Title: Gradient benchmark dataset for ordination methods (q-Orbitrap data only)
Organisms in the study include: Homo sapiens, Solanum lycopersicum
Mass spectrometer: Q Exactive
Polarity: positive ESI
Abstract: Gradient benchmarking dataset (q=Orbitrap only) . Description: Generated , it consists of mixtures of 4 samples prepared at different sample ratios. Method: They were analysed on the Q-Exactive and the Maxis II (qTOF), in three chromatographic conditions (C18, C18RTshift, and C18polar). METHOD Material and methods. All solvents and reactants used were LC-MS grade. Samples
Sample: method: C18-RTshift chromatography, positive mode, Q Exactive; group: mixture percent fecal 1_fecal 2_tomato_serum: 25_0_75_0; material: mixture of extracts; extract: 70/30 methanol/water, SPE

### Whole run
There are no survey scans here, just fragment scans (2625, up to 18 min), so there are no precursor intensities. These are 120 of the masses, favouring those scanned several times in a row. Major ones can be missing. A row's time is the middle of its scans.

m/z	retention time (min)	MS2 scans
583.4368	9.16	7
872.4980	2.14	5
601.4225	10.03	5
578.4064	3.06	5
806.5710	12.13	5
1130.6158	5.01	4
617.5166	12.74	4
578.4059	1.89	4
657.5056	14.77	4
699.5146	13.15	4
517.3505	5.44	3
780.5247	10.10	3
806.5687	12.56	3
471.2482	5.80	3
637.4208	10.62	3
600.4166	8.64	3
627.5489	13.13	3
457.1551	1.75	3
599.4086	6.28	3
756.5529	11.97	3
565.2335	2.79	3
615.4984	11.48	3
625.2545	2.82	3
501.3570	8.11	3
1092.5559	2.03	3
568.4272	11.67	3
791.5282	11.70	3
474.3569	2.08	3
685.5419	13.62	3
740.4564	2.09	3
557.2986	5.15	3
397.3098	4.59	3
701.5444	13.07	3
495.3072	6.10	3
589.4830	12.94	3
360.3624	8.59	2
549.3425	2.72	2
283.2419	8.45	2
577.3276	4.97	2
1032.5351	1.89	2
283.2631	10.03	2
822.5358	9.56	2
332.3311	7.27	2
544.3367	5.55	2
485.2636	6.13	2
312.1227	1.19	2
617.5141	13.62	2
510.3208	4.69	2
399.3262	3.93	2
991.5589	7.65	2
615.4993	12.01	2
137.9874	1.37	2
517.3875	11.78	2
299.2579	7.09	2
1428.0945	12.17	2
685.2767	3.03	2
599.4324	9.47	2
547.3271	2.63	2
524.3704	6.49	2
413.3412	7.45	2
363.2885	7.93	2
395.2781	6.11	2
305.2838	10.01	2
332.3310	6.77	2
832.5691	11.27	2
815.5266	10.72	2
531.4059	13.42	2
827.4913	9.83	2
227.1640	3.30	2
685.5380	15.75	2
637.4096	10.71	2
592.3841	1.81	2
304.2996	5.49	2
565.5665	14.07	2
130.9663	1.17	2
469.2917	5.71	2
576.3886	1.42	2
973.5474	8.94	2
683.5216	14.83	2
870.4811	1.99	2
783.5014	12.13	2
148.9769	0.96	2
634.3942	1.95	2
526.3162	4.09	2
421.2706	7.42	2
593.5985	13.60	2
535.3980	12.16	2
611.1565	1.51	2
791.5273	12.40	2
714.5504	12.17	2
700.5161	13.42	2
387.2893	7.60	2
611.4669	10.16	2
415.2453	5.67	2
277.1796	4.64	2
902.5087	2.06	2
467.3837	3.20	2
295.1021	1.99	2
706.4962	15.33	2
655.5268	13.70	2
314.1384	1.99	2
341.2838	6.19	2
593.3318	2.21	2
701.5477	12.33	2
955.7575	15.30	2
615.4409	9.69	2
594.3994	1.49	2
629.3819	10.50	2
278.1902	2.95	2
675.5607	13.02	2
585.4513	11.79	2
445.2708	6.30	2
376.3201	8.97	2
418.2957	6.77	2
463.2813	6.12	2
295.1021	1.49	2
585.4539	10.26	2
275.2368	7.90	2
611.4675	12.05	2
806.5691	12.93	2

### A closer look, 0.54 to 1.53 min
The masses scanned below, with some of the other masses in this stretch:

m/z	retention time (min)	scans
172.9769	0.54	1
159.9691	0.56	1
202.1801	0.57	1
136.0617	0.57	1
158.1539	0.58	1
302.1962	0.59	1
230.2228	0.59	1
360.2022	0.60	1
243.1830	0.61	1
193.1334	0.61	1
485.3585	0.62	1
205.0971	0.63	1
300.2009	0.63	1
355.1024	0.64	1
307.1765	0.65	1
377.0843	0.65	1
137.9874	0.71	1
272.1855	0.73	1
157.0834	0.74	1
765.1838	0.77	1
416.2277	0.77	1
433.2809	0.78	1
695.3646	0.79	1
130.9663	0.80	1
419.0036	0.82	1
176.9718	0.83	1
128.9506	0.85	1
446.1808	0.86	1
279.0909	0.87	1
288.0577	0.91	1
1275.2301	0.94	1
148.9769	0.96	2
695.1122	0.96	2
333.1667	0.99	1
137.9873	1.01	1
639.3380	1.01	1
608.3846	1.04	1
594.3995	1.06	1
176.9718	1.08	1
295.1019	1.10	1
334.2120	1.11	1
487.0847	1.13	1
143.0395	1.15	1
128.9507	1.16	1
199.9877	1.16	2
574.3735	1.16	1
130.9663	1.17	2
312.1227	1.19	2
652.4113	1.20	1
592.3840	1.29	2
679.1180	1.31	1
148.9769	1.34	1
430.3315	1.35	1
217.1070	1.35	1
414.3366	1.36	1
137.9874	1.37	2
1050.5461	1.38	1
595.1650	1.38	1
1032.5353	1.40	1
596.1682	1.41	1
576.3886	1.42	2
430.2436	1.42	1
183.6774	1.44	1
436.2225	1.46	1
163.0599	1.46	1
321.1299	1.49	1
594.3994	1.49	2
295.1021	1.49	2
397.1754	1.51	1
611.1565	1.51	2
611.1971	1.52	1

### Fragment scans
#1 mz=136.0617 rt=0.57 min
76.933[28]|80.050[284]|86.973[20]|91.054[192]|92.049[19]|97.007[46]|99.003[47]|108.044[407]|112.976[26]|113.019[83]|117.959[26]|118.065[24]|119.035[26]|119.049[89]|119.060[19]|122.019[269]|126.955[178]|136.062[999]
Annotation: Ion formula probably C5H6N5+.

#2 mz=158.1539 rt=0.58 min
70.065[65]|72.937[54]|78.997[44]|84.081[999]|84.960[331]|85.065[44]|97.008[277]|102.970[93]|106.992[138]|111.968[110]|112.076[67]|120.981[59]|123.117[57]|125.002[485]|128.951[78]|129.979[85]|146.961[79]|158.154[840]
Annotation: Ion C9H20NO+, likely [M+H]+ of C9H19NO; structure open.

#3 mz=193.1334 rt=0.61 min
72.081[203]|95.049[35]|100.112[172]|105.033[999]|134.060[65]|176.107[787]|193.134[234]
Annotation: Tentatively Aminobutyl benzamide, NCCCCNC(=O)c1ccccc1 (C11H16N2O, [M+H]+). Likely class: Benzene and substituted derivatives.
Fragment ions: 193.134 C11H17N2O+ precursor | 176.107 C11H14NO+ loss of NH3 | 134.060 C8H8NO+ loss of C3H9N | 105.033 C7H5O+ loss of C4H12N2 | 100.112 C6H14N+ loss of C5H3NO | 72.081 C4H10N+ loss of C7H7NO
Possible structures for C11H16N2O [M+H]+ (probability): Aminobutyl benzamide, NCCCCNC(=O)c1ccccc1, p=0.67 | something else, p=0.33

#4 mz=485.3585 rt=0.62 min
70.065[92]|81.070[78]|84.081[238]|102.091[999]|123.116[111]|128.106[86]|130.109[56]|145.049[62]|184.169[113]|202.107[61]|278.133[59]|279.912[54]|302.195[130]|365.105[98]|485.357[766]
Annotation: Tentatively CC1(C)CC(OC(=O)CCC(=O)OC2CC(C)(C)N(CCO)C(C)(C)C2)CC(C)(C)N1CCO (C26H48N2O6, [M+H]+).
Fragment ions: 485.357 C26H49N2O6+ precursor | 302.195 C15H28NO5+ loss of C11H21NO | 202.107 C9H16NO4+ | 184.169 C11H22NO+ | 145.049 C6H9O4+ | 128.106 C7H14NO+ | 102.091 C5H12NO+ | 84.081 C5H10N+ | 81.070 C6H9+ | 70.065 C4H8N+
Possible structures for C26H48N2O6 [M+H]+ (probability): CC1(C)CC(OC(=O)CCC(=O)OC2CC(C)(C)N(CCO)C(C)(C)C2)CC(C)(C)N1CCO, p=0.70 | CCON1C(C)(C)CC(OC(=O)CCC(=O)OC2CC(C)(C)N(OCC)C(C)(C)C2)CC1(C)C, p=0.04 | something else, p=0.26

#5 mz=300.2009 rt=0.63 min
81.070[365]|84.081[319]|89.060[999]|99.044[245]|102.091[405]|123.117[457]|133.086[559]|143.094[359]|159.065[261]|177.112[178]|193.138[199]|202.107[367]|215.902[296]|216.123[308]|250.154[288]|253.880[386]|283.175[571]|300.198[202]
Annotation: Ion formula probably C12H30NO7+. This scan alone may not settle the call.
Fragment ions: 300.198 C12H30NO7+ precursor | 283.175 C12H27O7+ loss of NH3 | 216.123 C10H18NO4+ | 202.107 C9H16NO4+ | 159.065 C7H11O4+ | 99.044 C5H7O2+ | 89.060 C4H9O2+ | 81.070 C6H9+

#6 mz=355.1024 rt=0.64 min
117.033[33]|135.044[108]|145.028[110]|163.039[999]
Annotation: [M+H]+ of Chlorogenic Acid (C16H18O9); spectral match. O=C(C=Cc1ccc(O)c(O)c1)OC1CC(O)(C(=O)O)CC(O)C1O Could also be Cryptochlorogenic acid (O=C(C=Cc1ccc(O)c(O)c1)OC1C(O)CC(O)(C(=O)O)CC1O).
Fragment ions: 163.039 C9H7O3+ loss of C7H12O6 | 145.028 C9H5O2+ | 135.044 C8H7O2+ | 117.033 C8H5O+

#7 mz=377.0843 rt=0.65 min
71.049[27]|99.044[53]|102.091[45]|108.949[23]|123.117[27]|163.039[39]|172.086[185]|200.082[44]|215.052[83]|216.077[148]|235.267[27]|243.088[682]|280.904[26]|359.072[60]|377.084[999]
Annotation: Comes out with scan 6, and the two masses fit one molecule, C16H18O9, as [M+H]+ there and [M+Na]+ here. That would make the ion C16H18NaO9+.

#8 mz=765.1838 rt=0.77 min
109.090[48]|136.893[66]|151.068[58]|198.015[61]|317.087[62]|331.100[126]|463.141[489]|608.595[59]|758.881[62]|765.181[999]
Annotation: Ion C32H38NaO20+, likely [M+Na]+ of C32H38O20; structure open.
Fragment ions: 765.181 C32H38NaO20+ precursor | 463.141 C17H28NaO13+ | 331.100 C12H20NaO9+ | 317.087 C13H17O9+
Possible structures for C32H38O20 [M+Na]+ (probability): Helicianeoide B, CC1OC(Oc2c(-c3ccc(O)c(O)c3)oc3cc(O)cc(O)c3c2=O)C(OC2OC(COC3OCC(O)C(O)C3O)C(O)C(O)C2O)C(O)C1O, p=0.11 | CC1OC(OCC2OC(Oc3c(-c4ccc(O)c(O)c4)oc4cc(O)cc(O)c4c3=O)C(OC3OCC(O)(CO)C3O)C(O)C2O)C(O)C(O)C1O, p=0.08 | quercetin 3-(2G-xylosylrutinoside), CC1OC(OCC2OC(Oc3c(-c4ccc(O)c(O)c4)oc4cc(O)cc(O)c4c3=O)C(OC3OCC(O)C(O)C3O)C(O)C2O)C(O)C(O)C1O, p=0.07 | Quercetin 3-O-xylosyl-rutinoside, CC1OC(OCC2OC(Oc3c(-c4ccc(O)c(O)c4)oc4cc(O)cc(O)c4c3=O)C(O)C(O)C2O)C(O)C(OC2OC(CO)C(O)C2O)C1O, p=0.04 | CC1OC(OCC2OC(Oc3c(-c4ccc(O)c(O)c4)oc4cc(O)cc(O)c4c3=O)C(O)C(OC3OCC(O)(CO)C3O)C2O)C(O)C(O)C1O, p=0.04 | something else, p=0.66

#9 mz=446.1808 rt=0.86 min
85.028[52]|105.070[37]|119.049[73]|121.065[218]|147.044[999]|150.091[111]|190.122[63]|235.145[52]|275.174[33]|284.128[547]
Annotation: Tentatively O=C(C=Cc1ccc(OC2OC(CO)C(O)C(O)C2O)cc1)NCCc1ccc(O)cc1 or a related isomer (C23H27NO8, [M+H]+). Likely class: Organooxygen compounds.
Fragment ions: 284.128 C17H18NO3+ loss of C6H10O5 | 190.122 C12H16NO+ | 150.091 C9H12NO+ | 147.044 C9H7O2+ | 121.065 C8H9O+ | 119.049 C8H7O+ | 85.028 C4H5O2+

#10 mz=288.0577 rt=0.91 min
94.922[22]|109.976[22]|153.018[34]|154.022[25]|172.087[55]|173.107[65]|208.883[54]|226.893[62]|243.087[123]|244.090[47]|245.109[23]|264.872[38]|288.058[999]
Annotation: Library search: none. No confident formula.

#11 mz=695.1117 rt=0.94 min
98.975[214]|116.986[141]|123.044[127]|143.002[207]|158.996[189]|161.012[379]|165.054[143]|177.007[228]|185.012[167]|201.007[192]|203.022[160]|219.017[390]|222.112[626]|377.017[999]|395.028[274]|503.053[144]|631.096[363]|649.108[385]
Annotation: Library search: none. No confident formula. Precursor loses CH2O2 + H2O to 631.096. Low-mass fragments fit 123.044 C7H7O2+.

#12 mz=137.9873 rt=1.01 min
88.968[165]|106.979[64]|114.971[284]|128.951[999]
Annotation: Reads as inorganic or metal-containing ion.

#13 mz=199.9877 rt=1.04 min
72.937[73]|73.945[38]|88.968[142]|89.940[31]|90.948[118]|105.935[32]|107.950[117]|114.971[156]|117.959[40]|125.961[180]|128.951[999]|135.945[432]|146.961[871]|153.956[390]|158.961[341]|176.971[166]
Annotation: Reads as inorganic or metal-containing ion.

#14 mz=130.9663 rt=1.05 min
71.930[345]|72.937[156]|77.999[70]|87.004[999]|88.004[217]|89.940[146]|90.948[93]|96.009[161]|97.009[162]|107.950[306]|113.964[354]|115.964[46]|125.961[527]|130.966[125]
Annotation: Likely iron adduct ion: FeC2H5NO2+.

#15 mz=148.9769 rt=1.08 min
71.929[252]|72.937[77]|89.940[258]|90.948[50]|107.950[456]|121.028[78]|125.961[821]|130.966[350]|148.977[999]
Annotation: Reads as inorganic or metal-containing ion.

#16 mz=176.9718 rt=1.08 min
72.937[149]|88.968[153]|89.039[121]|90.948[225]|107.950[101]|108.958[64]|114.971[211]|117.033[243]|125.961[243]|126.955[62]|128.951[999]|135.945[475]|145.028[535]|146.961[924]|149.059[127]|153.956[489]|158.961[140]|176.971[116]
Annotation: Likely iron adduct ion: FeC4H6N2ONa+.

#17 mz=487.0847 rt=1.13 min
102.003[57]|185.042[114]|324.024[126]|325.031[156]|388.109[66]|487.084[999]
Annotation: Tentatively Hyperoside, O=c1c(OC2OC(CO)C(O)C(O)C2O)c(-c2ccc(O)c(O)c2)oc2cc(O)cc(O)c12 or a related isomer (C21H20O12, [M+Na]+).
Fragment ions: 487.084 C21H20NaO12+ precursor | 325.031 C15H10NaO7+ loss of C6H10O5 | 324.024 C15H9NaO7+• | 185.042 C6H10NaO5+
Possible structures for C21H20O12 [M+Na]+ (probability): Hyperoside, O=c1c(OC2OC(CO)C(O)C(O)C2O)c(-c2ccc(O)c(O)c2)oc2cc(O)cc(O)c12, p=0.34 | O=c1c(OC2OC(CO)C(O)C(O)C2O)c(-c2ccc(O)cc2O)oc2cc(O)cc(O)c12, p=0.10 | O=c1c(OC2OC(CO)C(O)C(O)C2O)c(-c2cc(O)cc(O)c2)oc2cc(O)cc(O)c12, p=0.08 | Isoquercitroside, O=c1c(OC2OC(C(O)CO)C(O)C2O)c(-c2ccc(O)c(O)c2)oc2cc(O)cc(O)c12, p=0.08 | Spiraeoside, O=c1c(O)c(-c2ccc(OC3OC(CO)C(O)C(O)C3O)c(O)c2)oc2cc(O)cc(O)c12, p=0.08 | something else, p=0.32

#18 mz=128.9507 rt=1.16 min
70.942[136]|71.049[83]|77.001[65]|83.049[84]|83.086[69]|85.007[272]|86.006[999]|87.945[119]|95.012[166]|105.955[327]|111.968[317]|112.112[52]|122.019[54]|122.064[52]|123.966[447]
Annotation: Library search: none. No confident formula.

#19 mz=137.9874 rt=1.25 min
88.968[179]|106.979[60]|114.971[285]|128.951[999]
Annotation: Reads as inorganic or metal-containing ion.

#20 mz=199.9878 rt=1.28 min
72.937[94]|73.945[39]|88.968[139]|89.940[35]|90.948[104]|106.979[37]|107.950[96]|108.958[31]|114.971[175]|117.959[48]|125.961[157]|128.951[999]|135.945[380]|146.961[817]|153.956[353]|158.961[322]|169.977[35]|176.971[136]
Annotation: Reads as inorganic or metal-containing ion.

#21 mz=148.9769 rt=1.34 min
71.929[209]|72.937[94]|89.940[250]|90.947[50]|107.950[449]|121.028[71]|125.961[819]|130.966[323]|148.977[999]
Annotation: Reads as inorganic or metal-containing ion.

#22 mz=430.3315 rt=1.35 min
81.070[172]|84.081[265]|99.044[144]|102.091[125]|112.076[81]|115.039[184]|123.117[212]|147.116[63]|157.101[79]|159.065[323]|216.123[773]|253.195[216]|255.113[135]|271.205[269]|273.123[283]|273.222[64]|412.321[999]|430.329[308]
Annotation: Ion C27H44NO3+, likely [M+H]+ of C27H43NO3; structure open. Likely class: Steroids and steroid derivatives.
Fragment ions: 430.329 C27H44NO3+ precursor | 412.321 C27H42NO2+ loss of H2O | 273.222 C19H29O+ loss of C8H15NO2 | 271.205 C19H27O+ loss of C8H17NO2 | 253.195 C19H25+ loss of C8H19NO3 | 157.101 C12H13+ | 115.039 C5H7O3+ | 112.076 C6H10NO+ | 102.091 C5H12NO+ | 99.044 C5H7O2+ | 84.081 C5H10N+ | 81.070 C6H9+
Possible structures for C27H43NO3 [M+H]+ (probability): CC1CNC2(OC3CC4C5CCC6CC(=O)CCC6(C)C5CCC4(C)C3C2C)C(O)C1 (in silico), p=0.09 | CC1C(CCC(C=O)CN)OC2CC3C4CC=C5CC(O)CCC5(C)C4CCC3(C)C21, p=0.04 | something else, p=0.87

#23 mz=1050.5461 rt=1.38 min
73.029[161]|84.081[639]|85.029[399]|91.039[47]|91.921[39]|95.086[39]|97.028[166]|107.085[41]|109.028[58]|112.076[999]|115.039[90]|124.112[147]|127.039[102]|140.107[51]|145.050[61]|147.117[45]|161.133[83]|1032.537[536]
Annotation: Ion C50H84NO22+, likely [M+H]+ of C50H83NO22; structure open.
Fragment ions: 1032.537 C50H82NO21+ loss of H2O | 161.133 C12H17+ | 145.050 C6H9O4+ | 140.107 C8H14NO+ | 127.039 C6H7O3+ | 124.112 C8H14N+ | 115.039 C5H7O3+ | 112.076 C6H10NO+ | 109.028 C6H5O2+ | 107.085 C8H11+ | 97.028 C5H5O2+ | 91.039 C3H7O3+ | 85.029 C4H5O2+ | 84.081 C5H10N+ | 73.029 C3H5O2+

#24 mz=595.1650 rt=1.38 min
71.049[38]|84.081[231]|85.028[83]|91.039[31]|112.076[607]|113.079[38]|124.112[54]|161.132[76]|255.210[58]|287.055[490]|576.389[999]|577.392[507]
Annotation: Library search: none. No confident formula. Low-mass fragments fit 161.132 C12H17+, 124.112 C8H14N+, 112.076 C6H10NO+, 85.028 C4H5O2+, 84.081 C5H10N+.

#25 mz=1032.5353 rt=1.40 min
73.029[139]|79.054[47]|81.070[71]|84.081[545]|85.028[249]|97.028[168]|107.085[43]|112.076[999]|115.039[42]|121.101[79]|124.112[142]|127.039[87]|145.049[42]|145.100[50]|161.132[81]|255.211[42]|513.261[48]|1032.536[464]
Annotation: Comes out with scan 23, and together they fit one molecule, C50H83NO22, as [M+H]+ there and [M+H-H2O]+ here. So this ion is probably C50H82NO21+.
Fragment ions: 1032.536 C50H82NO21+ precursor | 513.261 C33H37O5+ | 255.211 C19H27+ | 161.132 C12H17+ | 145.100 C11H13+ | 145.049 C6H9O4+ | 127.039 C6H7O3+ | 124.112 C8H14N+ | 115.039 C5H7O3+ | 112.076 C6H10NO+ | 107.085 C8H11+ | 97.028 C5H5O2+ | 85.028 C4H5O2+ | 84.081 C5H10N+ | 81.070 C6H9+ | 79.054 C6H7+ | 73.029 C3H5O2+

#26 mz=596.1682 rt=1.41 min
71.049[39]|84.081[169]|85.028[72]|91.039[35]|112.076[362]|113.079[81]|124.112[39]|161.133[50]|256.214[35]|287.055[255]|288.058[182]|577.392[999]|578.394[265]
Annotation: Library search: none. No confident formula. Low-mass fragments fit 112.076 C6H10NO+, 85.028 C4H5O2+, 84.081 C5H10N+.

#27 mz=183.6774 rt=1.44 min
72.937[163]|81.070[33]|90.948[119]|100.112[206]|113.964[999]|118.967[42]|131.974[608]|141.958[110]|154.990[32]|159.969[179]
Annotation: Reads as inorganic or metal-containing ion.

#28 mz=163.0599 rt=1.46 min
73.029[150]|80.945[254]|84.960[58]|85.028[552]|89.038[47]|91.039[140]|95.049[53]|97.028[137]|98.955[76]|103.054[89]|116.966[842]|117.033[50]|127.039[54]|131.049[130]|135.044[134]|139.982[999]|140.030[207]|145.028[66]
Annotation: Ion formula C6H11O5+; adduct and structure open. Much of the strong signal is not assigned to this ion.

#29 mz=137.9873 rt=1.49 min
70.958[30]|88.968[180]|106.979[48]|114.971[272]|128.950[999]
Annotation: Reads as inorganic or metal-containing ion.

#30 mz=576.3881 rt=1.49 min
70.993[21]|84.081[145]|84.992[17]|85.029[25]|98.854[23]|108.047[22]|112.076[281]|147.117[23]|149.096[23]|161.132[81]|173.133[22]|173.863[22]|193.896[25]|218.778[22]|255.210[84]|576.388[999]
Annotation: Ion formula probably C33H54NO7+.
Fragment ions: 576.388 C33H54NO7+ precursor | 255.210 C19H27+ | 173.133 C13H17+ | 161.132 C12H17+ | 149.096 C10H13O+ | 112.076 C6H10NO+ | 85.029 C4H5O2+ | 84.992 C3HO3+ | 84.081 C5H10N+

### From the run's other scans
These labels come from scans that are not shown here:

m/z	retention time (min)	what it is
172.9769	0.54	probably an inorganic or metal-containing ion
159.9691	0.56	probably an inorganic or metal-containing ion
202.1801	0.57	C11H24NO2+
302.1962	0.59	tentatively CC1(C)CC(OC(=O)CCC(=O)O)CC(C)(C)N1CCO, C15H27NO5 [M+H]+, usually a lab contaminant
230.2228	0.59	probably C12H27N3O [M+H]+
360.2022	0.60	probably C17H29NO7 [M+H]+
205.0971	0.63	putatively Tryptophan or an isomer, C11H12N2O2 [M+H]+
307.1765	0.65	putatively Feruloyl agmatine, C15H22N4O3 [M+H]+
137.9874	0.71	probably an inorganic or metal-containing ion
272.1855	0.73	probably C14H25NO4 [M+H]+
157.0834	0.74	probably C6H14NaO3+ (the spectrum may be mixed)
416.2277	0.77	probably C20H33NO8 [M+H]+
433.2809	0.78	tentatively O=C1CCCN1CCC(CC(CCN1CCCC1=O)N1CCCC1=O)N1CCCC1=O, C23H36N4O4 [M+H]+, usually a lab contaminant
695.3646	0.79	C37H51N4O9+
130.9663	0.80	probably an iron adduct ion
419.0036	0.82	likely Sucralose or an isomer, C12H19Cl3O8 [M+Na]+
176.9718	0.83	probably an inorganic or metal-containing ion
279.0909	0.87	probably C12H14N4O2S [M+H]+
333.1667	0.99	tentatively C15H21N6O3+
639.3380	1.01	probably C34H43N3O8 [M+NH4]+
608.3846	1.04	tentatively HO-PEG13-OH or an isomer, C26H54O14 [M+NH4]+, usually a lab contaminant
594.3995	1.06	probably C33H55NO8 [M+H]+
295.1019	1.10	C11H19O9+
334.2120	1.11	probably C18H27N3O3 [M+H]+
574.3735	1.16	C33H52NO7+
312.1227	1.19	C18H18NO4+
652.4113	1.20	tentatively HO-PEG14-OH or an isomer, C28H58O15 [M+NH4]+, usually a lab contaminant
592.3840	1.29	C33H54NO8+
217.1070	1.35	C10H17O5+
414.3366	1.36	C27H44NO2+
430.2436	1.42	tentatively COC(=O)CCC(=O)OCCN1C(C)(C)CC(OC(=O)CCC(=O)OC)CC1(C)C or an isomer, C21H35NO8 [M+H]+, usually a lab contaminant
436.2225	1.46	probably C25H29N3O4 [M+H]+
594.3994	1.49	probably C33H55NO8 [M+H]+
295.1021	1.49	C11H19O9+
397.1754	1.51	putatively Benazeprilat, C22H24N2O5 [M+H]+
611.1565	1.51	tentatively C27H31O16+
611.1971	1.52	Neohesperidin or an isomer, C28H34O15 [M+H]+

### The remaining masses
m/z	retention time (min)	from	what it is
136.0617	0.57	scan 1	tentatively C5H6N5+
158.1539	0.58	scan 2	probably C9H19NO [M+H]+
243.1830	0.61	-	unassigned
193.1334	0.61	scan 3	tentatively Aminobutyl benzamide, C11H16N2O [M+H]+
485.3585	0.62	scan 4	tentatively CC1(C)CC(OC(=O)CCC(=O)OC2CC(C)(C)N(CCO)C(C)(C)C2)CC(C)(C)N1CCO, C26H48N2O6 [M+H]+, usually a lab contaminant
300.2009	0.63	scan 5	tentatively C12H30NO7+
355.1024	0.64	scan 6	putatively Chlorogenic Acid or an isomer, C16H18O9 [M+H]+
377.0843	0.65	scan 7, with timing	probably [M+Na]+ of the molecule that gives 355.1024 (putatively Chlorogenic Acid or an isomer)
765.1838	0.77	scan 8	probably C32H38O20 [M+Na]+
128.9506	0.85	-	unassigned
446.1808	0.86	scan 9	tentatively O=C(C=Cc1ccc(OC2OC(CO)C(O)C(O)C2O)cc1)NCCc1ccc(O)cc1 or an isomer, C23H27NO8 [M+H]+
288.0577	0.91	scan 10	unassigned
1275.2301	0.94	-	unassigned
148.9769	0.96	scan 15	probably an inorganic or metal-containing ion
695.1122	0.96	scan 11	unassigned
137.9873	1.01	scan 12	probably an inorganic or metal-containing ion
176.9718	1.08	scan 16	probably an iron adduct ion
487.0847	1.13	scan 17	tentatively Hyperoside or an isomer, C21H20O12 [M+Na]+
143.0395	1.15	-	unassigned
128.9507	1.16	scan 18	unassigned
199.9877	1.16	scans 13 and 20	probably an inorganic or metal-containing ion
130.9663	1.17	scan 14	probably an iron adduct ion
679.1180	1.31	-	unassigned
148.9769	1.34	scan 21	probably an inorganic or metal-containing ion
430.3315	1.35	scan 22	probably C27H43NO3 [M+H]+
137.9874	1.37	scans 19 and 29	probably an inorganic or metal-containing ion
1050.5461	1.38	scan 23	probably C50H83NO22 [M+H]+
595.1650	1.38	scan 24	unassigned
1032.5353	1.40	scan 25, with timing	probably [M+H-H2O]+ of the molecule that gives 1050.5461 (C50H83NO22)
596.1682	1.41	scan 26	unassigned
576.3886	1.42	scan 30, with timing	probably [M+H-H2O]+ of the molecule that gives 594.3994 (C33H55NO8)
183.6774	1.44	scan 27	probably an inorganic or metal-containing ion
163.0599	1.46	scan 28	probably C6H11O5+ (the spectrum may be mixed)
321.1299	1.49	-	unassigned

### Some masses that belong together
- At 0.64 min, 2 masses probably come from one molecule, putatively Chlorogenic Acid or an isomer (C16H18O9): 355.1024 [M+H]+ and 377.0843 [M+Na]+.
- At 1.38 min, 2 masses probably come from one molecule, C50H83NO22: 1050.5461 [M+H]+ and 1032.5353 [M+H-H2O]+.
- At 1.49 min, 2 masses probably come from one molecule, C33H55NO8: 594.3994 [M+H]+ and 576.3886 [M+H-H2O]+.